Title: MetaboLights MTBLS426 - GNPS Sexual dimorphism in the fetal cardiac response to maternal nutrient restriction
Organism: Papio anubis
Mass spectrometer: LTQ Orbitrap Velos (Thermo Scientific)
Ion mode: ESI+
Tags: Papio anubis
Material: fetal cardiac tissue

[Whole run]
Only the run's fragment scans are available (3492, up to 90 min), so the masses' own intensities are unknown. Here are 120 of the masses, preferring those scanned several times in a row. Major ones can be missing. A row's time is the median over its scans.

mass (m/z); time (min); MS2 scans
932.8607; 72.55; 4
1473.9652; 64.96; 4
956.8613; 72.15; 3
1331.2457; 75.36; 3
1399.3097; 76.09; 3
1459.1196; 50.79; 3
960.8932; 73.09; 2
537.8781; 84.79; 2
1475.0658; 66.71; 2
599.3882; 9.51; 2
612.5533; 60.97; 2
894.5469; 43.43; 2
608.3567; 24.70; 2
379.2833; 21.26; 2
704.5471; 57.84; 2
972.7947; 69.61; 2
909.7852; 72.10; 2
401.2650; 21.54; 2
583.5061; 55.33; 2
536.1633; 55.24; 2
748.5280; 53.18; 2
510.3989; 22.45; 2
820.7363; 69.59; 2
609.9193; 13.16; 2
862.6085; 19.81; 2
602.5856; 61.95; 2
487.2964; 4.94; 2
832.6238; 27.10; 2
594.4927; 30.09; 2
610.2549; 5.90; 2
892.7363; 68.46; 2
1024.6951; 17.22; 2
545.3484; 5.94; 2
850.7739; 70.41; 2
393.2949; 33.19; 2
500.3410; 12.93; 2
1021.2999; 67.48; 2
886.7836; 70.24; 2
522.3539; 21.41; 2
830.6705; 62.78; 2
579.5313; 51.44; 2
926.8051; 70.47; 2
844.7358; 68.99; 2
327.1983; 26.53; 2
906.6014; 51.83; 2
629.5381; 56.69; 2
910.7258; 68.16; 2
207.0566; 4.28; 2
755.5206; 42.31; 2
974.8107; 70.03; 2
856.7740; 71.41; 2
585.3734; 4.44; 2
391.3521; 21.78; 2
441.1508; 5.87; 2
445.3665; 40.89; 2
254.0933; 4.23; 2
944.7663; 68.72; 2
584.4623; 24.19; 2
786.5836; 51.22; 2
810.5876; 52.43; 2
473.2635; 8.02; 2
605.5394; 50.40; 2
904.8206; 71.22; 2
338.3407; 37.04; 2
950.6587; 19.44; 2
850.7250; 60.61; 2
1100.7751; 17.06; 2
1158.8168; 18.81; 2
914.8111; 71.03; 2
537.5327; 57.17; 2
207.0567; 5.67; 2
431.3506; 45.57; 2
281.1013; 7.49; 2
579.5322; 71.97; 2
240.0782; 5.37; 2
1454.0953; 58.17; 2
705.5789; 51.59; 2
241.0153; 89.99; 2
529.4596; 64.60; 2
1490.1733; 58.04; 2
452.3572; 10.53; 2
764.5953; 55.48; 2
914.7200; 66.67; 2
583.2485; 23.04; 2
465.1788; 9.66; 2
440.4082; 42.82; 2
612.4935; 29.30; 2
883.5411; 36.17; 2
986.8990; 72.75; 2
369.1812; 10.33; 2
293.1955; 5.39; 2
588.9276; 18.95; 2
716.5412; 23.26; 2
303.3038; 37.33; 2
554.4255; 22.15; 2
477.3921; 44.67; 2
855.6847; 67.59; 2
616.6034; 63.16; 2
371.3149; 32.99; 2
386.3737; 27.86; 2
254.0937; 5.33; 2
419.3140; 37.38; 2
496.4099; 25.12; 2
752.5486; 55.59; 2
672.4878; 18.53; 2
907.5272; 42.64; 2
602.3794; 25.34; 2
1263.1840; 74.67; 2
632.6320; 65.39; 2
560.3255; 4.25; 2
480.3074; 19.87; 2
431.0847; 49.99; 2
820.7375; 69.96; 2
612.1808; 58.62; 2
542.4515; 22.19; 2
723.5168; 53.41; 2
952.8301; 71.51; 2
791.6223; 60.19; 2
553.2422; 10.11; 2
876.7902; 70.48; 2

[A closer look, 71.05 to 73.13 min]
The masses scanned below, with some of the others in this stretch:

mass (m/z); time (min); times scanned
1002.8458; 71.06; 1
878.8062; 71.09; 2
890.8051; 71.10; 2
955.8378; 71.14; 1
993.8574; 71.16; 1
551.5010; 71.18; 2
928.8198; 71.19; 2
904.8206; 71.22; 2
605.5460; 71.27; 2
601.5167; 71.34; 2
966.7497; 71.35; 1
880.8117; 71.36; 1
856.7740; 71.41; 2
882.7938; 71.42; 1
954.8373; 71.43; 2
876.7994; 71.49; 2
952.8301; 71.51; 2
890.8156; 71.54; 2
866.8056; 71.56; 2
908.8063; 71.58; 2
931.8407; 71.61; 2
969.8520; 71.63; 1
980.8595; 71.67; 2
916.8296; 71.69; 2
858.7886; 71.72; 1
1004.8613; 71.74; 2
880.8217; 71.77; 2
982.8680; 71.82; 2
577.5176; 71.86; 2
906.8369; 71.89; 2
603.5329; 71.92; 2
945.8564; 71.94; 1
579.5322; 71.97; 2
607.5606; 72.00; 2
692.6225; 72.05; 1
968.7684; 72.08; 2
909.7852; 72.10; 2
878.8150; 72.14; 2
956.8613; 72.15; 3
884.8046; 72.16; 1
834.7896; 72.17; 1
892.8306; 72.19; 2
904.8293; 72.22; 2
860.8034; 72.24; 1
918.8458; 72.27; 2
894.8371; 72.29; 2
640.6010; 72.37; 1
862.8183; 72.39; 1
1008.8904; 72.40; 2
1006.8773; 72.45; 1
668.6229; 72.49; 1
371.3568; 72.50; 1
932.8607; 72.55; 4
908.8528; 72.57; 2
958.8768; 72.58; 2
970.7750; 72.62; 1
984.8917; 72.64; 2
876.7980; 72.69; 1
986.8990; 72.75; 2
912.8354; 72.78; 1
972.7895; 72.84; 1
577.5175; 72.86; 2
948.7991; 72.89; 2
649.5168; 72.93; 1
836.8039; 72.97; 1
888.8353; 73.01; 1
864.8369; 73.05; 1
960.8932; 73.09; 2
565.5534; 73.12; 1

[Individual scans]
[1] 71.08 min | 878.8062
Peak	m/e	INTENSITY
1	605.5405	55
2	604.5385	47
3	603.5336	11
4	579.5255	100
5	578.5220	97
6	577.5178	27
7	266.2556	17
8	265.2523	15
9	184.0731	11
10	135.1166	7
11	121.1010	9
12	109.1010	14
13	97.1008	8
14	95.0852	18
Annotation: Fragments with one fitting formula: 135.1166 C10H15+, 121.1010 C9H13+, 109.1010 C8H13+, 97.1008 C7H13+, 95.0852 C7H11+.

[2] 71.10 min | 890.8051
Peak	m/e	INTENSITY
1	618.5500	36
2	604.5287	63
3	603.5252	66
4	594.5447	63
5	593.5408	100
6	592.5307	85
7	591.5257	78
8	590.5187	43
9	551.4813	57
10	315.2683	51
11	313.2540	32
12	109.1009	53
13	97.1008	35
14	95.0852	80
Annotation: Best ion formula, uncertain: C56H106NO6+. What was isolated is the M+2 isotope of that ion.

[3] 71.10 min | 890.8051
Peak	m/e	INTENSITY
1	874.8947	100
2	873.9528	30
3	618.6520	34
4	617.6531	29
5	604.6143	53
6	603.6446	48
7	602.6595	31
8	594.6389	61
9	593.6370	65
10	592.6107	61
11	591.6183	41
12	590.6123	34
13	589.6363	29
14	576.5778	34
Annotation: Best ion formula, uncertain: C56H106NO6+. What was isolated is the M+2 isotope of that ion.

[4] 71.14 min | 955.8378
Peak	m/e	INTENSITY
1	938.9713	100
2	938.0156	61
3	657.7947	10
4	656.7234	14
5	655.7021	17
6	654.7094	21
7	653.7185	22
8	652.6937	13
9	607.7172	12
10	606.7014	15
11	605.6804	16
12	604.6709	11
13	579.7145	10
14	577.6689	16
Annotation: Best ion formula, uncertain: C60H111N2O6+. Another ion of the same compound would help confirm this. Some main peaks are unassigned, so the spectrum may be mixed.

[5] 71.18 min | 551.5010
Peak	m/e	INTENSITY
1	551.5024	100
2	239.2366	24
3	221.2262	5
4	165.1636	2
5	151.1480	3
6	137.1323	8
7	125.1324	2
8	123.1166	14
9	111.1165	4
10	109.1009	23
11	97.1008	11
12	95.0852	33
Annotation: Composition C35H67O4+; not identified further. Likely class: Glycerolipids.
Assigned peaks:
  551.5024 precursor
  239.2366 C16H31O+
  221.2262 C16H29+
  165.1636 C12H21+
  151.1480 C11H19+
  137.1323 C10H17+
  125.1324 C9H17+
  123.1166 C9H15+
  111.1165 C8H15+
  109.1009 C8H13+
  97.1008 C7H13+
  95.0852 C7H11+

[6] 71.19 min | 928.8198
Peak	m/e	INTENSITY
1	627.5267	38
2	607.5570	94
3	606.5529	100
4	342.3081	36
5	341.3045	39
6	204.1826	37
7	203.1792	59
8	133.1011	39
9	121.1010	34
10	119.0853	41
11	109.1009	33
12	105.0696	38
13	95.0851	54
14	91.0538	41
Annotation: Composition C59H108NO6+; not identified further. Likely class: Glycerolipids. What was isolated is the M+2 isotope of that ion.

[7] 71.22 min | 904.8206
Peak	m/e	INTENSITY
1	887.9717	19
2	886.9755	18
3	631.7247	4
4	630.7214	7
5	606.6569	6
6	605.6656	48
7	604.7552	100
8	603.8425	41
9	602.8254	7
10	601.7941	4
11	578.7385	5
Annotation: Best ion formula, uncertain: C57H108NO6+. What was isolated is the M+2 isotope of that ion.

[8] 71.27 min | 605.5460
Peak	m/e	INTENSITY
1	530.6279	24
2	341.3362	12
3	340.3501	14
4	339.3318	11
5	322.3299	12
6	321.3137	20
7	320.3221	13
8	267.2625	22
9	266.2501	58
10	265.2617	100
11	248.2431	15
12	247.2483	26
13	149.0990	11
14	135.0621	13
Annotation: Composition C39H73O4+; not identified further. This scan alone may not settle the call. Some main peaks are unassigned, so the spectrum may be mixed.

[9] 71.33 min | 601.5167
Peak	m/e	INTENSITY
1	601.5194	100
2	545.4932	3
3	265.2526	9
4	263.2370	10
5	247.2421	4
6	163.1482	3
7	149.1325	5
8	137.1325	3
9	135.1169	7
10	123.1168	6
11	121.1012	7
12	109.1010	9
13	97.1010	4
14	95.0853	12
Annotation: C39H69O4+; most likely C39H70O5 as [M+H-H2O]+. No structure assigned.
Assigned peaks:
  601.5194 precursor
  545.4932 C36H65O3+
  265.2526 C18H33O+
  263.2370 C18H31O+
  247.2421 C18H31+
  163.1482 C12H19+
  149.1325 C11H17+
  137.1325 C10H17+
  135.1169 C10H15+
  123.1168 C9H15+
  121.1012 C9H13+
  109.1010 C8H13+
  97.1010 C7H13+
  95.0853 C7H11+

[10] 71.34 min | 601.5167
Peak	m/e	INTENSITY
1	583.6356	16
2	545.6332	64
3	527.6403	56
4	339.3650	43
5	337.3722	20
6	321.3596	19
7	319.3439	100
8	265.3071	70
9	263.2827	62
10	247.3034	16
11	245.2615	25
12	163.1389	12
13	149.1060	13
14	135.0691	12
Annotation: Best ion formula, uncertain: C39H69O4+. This scan alone may not settle the call. Some main peaks are unassigned, so the spectrum may be mixed.

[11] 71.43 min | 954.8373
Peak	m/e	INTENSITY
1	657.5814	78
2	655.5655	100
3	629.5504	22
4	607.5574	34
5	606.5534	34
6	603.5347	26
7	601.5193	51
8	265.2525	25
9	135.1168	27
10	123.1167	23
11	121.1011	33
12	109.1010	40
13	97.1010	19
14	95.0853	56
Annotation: Fragments with one fitting formula: 135.1168 C10H15+, 123.1167 C9H15+, 121.1011 C9H13+, 109.1010 C8H13+, 97.1010 C7H13+, 95.0853 C7H11+.

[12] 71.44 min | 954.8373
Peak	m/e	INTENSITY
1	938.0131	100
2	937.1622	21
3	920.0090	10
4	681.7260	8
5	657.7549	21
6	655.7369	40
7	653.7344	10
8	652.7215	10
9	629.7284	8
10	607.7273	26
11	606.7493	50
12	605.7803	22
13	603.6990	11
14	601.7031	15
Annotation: Best ion formula, uncertain: C61H110NO6+. What was isolated is the M+2 isotope of that ion.

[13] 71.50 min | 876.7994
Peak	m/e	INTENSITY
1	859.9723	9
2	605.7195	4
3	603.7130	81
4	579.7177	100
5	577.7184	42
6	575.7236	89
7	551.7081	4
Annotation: Best ion formula, uncertain: C55H106NO6+.

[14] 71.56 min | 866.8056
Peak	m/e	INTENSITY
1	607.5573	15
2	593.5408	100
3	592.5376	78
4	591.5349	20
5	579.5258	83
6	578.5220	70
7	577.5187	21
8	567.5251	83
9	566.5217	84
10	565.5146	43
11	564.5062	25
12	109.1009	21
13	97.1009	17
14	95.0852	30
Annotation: Best ion formula, uncertain: C54H106NO6+. What was isolated is the M+2 isotope of that ion.

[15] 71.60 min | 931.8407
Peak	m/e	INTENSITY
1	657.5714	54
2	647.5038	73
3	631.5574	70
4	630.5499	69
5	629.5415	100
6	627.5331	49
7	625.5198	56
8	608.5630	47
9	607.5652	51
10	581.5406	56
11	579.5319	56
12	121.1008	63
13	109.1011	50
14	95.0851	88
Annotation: Best ion formula, uncertain: C58H111N2O6+. Another ion of the same compound would help confirm this.
Assigned peaks:
  657.5714 C42H75NO4+•
  631.5574 C36H75N2O6+
  629.5415 C36H73N2O6+
  627.5331 C36H71N2O6+
  608.5630 C38H74NO4+
  607.5652 C39H75O4+
  579.5319 C37H71O4+
  121.1008 C9H13+
  109.1011 C8H13+
  95.0851 C7H11+

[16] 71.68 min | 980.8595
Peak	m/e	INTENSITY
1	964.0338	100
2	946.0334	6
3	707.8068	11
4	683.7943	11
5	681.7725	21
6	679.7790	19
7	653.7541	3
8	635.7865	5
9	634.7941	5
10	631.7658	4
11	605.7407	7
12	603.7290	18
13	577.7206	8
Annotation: Best ion formula, uncertain: C63H114NO6+. Some main peaks are unassigned, so the spectrum may be mixed.

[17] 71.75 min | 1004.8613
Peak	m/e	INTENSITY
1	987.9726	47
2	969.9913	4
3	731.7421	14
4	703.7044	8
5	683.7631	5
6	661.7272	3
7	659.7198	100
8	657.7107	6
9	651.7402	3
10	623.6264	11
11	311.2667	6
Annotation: Best ion formula, uncertain: C65H114NO6+. This scan alone may not settle the call.

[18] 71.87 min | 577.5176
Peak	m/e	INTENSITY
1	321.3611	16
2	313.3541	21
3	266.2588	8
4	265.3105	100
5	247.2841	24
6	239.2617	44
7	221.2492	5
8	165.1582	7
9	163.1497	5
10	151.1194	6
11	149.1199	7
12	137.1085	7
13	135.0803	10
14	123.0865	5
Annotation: Composition C37H69O4+; not identified further. This scan alone may not settle the call. Some main peaks are unassigned, so the spectrum may be mixed.

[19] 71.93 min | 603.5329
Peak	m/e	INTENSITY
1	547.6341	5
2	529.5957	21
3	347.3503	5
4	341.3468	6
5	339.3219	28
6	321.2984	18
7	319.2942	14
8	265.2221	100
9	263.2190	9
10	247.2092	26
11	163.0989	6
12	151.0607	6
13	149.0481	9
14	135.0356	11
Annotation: Best ion formula, uncertain: C39H71O4+. Some main peaks are unassigned, so the spectrum may be mixed.

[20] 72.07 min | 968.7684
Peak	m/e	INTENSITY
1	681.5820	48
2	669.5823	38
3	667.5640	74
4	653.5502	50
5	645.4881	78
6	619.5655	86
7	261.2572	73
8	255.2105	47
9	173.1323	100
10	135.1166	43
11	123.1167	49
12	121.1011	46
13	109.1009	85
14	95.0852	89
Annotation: C63H102NO6+; most likely C63H98O6 as [M+NH4]+. No structure assigned.
Assigned peaks:
  681.5820 C45H77O4+
  669.5823 C44H77O4+
  667.5640 C44H75O4+
  653.5502 C43H73O4+
  645.4881 C43H65O4+
  619.5655 C40H75O4+
  261.2572 C19H33+
  255.2105 C19H27+
  173.1323 C13H17+
  135.1166 C10H15+
  123.1167 C9H15+
  121.1011 C9H13+
  109.1009 C8H13+
  95.0852 C7H11+
Candidates for C63H98O6 [M+NH4]+, with the chance of each:
  CC(C)C1C=C2CCC3C(C)(C(=O)OCC(COC(=O)C4(C)CCCC5(C)C6CCC(C(C)C)C=C6CCC45)OC(=O)C4(C)CCCC5(C)C6CCC(C(C)C)C=C6CCC45)CCCC3(C)C2CC1 0.08
  none of these 0.92

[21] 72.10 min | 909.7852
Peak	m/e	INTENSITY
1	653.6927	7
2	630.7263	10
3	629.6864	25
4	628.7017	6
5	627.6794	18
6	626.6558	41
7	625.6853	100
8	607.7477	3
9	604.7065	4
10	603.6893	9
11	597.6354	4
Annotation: Composition C57H106NaO6+; not identified further. This scan alone may not settle the call.

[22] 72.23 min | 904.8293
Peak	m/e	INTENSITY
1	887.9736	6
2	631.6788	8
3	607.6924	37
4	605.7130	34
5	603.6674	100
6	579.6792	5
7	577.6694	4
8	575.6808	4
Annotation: Best ion formula, uncertain: C57H110NO6+.

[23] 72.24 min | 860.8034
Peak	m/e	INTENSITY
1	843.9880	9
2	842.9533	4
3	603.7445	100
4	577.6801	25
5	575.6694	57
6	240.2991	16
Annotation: Best ion formula, uncertain: C55H106NO5+. This scan alone may not settle the call.

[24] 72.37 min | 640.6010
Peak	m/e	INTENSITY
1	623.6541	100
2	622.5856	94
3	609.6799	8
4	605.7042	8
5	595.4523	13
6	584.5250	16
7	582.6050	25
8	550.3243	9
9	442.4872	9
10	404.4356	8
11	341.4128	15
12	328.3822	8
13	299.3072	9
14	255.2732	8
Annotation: Best ion formula, uncertain: C43H78NO2+.

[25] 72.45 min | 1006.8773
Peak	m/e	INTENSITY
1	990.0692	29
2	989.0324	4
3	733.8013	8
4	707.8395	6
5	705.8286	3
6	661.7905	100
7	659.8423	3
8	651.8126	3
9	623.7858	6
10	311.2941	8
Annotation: Best ion formula, uncertain: C65H116NO6+.

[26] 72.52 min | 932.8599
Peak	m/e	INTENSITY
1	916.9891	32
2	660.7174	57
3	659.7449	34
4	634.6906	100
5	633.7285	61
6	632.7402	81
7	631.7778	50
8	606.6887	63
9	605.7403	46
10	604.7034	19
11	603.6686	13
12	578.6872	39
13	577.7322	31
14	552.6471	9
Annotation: Composition C59H114NO6+; not identified further.

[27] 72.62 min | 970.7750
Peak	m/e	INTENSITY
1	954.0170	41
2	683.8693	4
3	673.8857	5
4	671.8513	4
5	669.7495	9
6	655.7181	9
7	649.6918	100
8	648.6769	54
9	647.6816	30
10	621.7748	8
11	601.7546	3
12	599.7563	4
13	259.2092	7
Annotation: Best ion formula, uncertain: C63H102NO6+. What was isolated is the M+2 isotope of that ion.

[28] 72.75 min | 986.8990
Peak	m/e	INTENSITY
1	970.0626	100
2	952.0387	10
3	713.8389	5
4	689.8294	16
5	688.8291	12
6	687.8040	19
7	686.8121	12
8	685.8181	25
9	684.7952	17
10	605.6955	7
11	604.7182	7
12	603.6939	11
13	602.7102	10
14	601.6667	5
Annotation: Best ion formula, uncertain: C63H118NO6+. What was isolated is the M+2 isotope of that ion.

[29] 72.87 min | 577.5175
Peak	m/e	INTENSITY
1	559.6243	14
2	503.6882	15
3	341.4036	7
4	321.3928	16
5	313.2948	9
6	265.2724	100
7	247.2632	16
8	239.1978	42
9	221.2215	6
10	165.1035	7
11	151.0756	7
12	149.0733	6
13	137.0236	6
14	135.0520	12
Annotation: Composition C37H69O4+; not identified further. This scan alone may not settle the call. Some main peaks are unassigned, so the spectrum may be mixed.

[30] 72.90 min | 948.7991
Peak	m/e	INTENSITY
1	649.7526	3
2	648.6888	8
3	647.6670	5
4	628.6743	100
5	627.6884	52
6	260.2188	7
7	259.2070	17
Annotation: Best ion formula, uncertain: C61H106NO6+. Likely class: Glycerolipids.
Assigned peaks:
  647.6670 C44H87O2+
  628.6743 C44H86N+

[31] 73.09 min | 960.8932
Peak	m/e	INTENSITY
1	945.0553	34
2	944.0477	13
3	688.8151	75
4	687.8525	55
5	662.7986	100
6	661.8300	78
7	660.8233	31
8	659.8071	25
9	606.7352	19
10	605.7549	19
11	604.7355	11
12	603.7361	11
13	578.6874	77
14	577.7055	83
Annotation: Best ion formula, uncertain: C61H118NO6+.

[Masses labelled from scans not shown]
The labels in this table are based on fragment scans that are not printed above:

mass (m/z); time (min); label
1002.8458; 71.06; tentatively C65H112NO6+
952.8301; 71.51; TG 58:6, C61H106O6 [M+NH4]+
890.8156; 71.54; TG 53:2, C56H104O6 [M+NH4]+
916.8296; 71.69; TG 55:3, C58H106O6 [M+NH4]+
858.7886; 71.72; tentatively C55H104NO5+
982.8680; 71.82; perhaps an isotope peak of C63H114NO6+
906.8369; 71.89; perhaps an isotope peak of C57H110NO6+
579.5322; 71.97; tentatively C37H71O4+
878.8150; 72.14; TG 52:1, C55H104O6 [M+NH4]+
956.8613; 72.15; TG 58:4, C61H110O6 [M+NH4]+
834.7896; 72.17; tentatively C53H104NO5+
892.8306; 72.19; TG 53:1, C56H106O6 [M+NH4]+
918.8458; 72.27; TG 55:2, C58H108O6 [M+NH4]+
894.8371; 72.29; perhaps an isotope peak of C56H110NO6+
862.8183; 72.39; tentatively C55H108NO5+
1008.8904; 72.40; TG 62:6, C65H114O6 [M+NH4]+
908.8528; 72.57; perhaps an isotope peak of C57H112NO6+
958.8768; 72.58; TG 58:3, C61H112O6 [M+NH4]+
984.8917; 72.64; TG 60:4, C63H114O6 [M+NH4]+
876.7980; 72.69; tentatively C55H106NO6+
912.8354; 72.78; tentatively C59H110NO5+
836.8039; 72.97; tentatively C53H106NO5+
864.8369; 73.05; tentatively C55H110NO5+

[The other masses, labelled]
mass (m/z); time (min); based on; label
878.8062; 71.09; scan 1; unlabelled
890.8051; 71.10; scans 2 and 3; perhaps an isotope peak of C56H106NO6+
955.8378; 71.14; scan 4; tentatively C60H111N2O6+ (the spectrum may be mixed)
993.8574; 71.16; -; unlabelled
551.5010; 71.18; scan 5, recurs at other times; C35H67O4+ (perhaps background, or a peak's tail)
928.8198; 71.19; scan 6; perhaps an isotope peak of C59H108NO6+
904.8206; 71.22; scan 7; perhaps an isotope peak of C57H108NO6+
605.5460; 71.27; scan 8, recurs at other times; probably C39H73O4+ (the spectrum may be mixed) (perhaps background, or a peak's tail)
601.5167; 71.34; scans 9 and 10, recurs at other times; probably C39H70O5 [M+H-H2O]+ (perhaps background, or a peak's tail)
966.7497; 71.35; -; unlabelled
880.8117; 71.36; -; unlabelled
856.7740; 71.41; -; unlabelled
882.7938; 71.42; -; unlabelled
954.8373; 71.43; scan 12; perhaps an isotope peak of C61H110NO6+
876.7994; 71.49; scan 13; tentatively C55H106NO6+
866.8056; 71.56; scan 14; perhaps an isotope peak of C54H106NO6+
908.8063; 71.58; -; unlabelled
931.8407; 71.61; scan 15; tentatively C58H111N2O6+
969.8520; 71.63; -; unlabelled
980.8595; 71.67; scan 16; tentatively C63H114NO6+ (the spectrum may be mixed)
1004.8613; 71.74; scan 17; tentatively C65H114NO6+
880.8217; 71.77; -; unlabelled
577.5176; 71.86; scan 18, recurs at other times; probably C37H69O4+ (the spectrum may be mixed) (perhaps background, or a peak's tail)
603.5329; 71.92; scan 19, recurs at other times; tentatively C39H71O4+ (the spectrum may be mixed) (perhaps background, or a peak's tail)
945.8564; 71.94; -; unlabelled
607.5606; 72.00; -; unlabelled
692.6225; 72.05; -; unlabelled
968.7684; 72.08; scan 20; probably C63H98O6 [M+NH4]+
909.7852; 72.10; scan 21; probably C57H106NaO6+
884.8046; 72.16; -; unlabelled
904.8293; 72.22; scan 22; tentatively C57H110NO6+
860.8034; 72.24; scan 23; tentatively C55H106NO5+
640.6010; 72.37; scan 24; tentatively C43H78NO2+
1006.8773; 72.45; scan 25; tentatively C65H116NO6+
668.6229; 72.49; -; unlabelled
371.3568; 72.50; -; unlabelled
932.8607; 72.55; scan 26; probably C59H114NO6+
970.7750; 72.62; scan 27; perhaps an isotope peak of C63H102NO6+
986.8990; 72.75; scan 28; perhaps an isotope peak of C63H118NO6+
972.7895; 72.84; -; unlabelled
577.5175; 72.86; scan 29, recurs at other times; probably C37H69O4+ (the spectrum may be mixed) (perhaps background, or a peak's tail)
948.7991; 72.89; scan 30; tentatively C61H106NO6+
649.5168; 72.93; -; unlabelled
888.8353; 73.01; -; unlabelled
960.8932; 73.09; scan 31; tentatively C61H118NO6+
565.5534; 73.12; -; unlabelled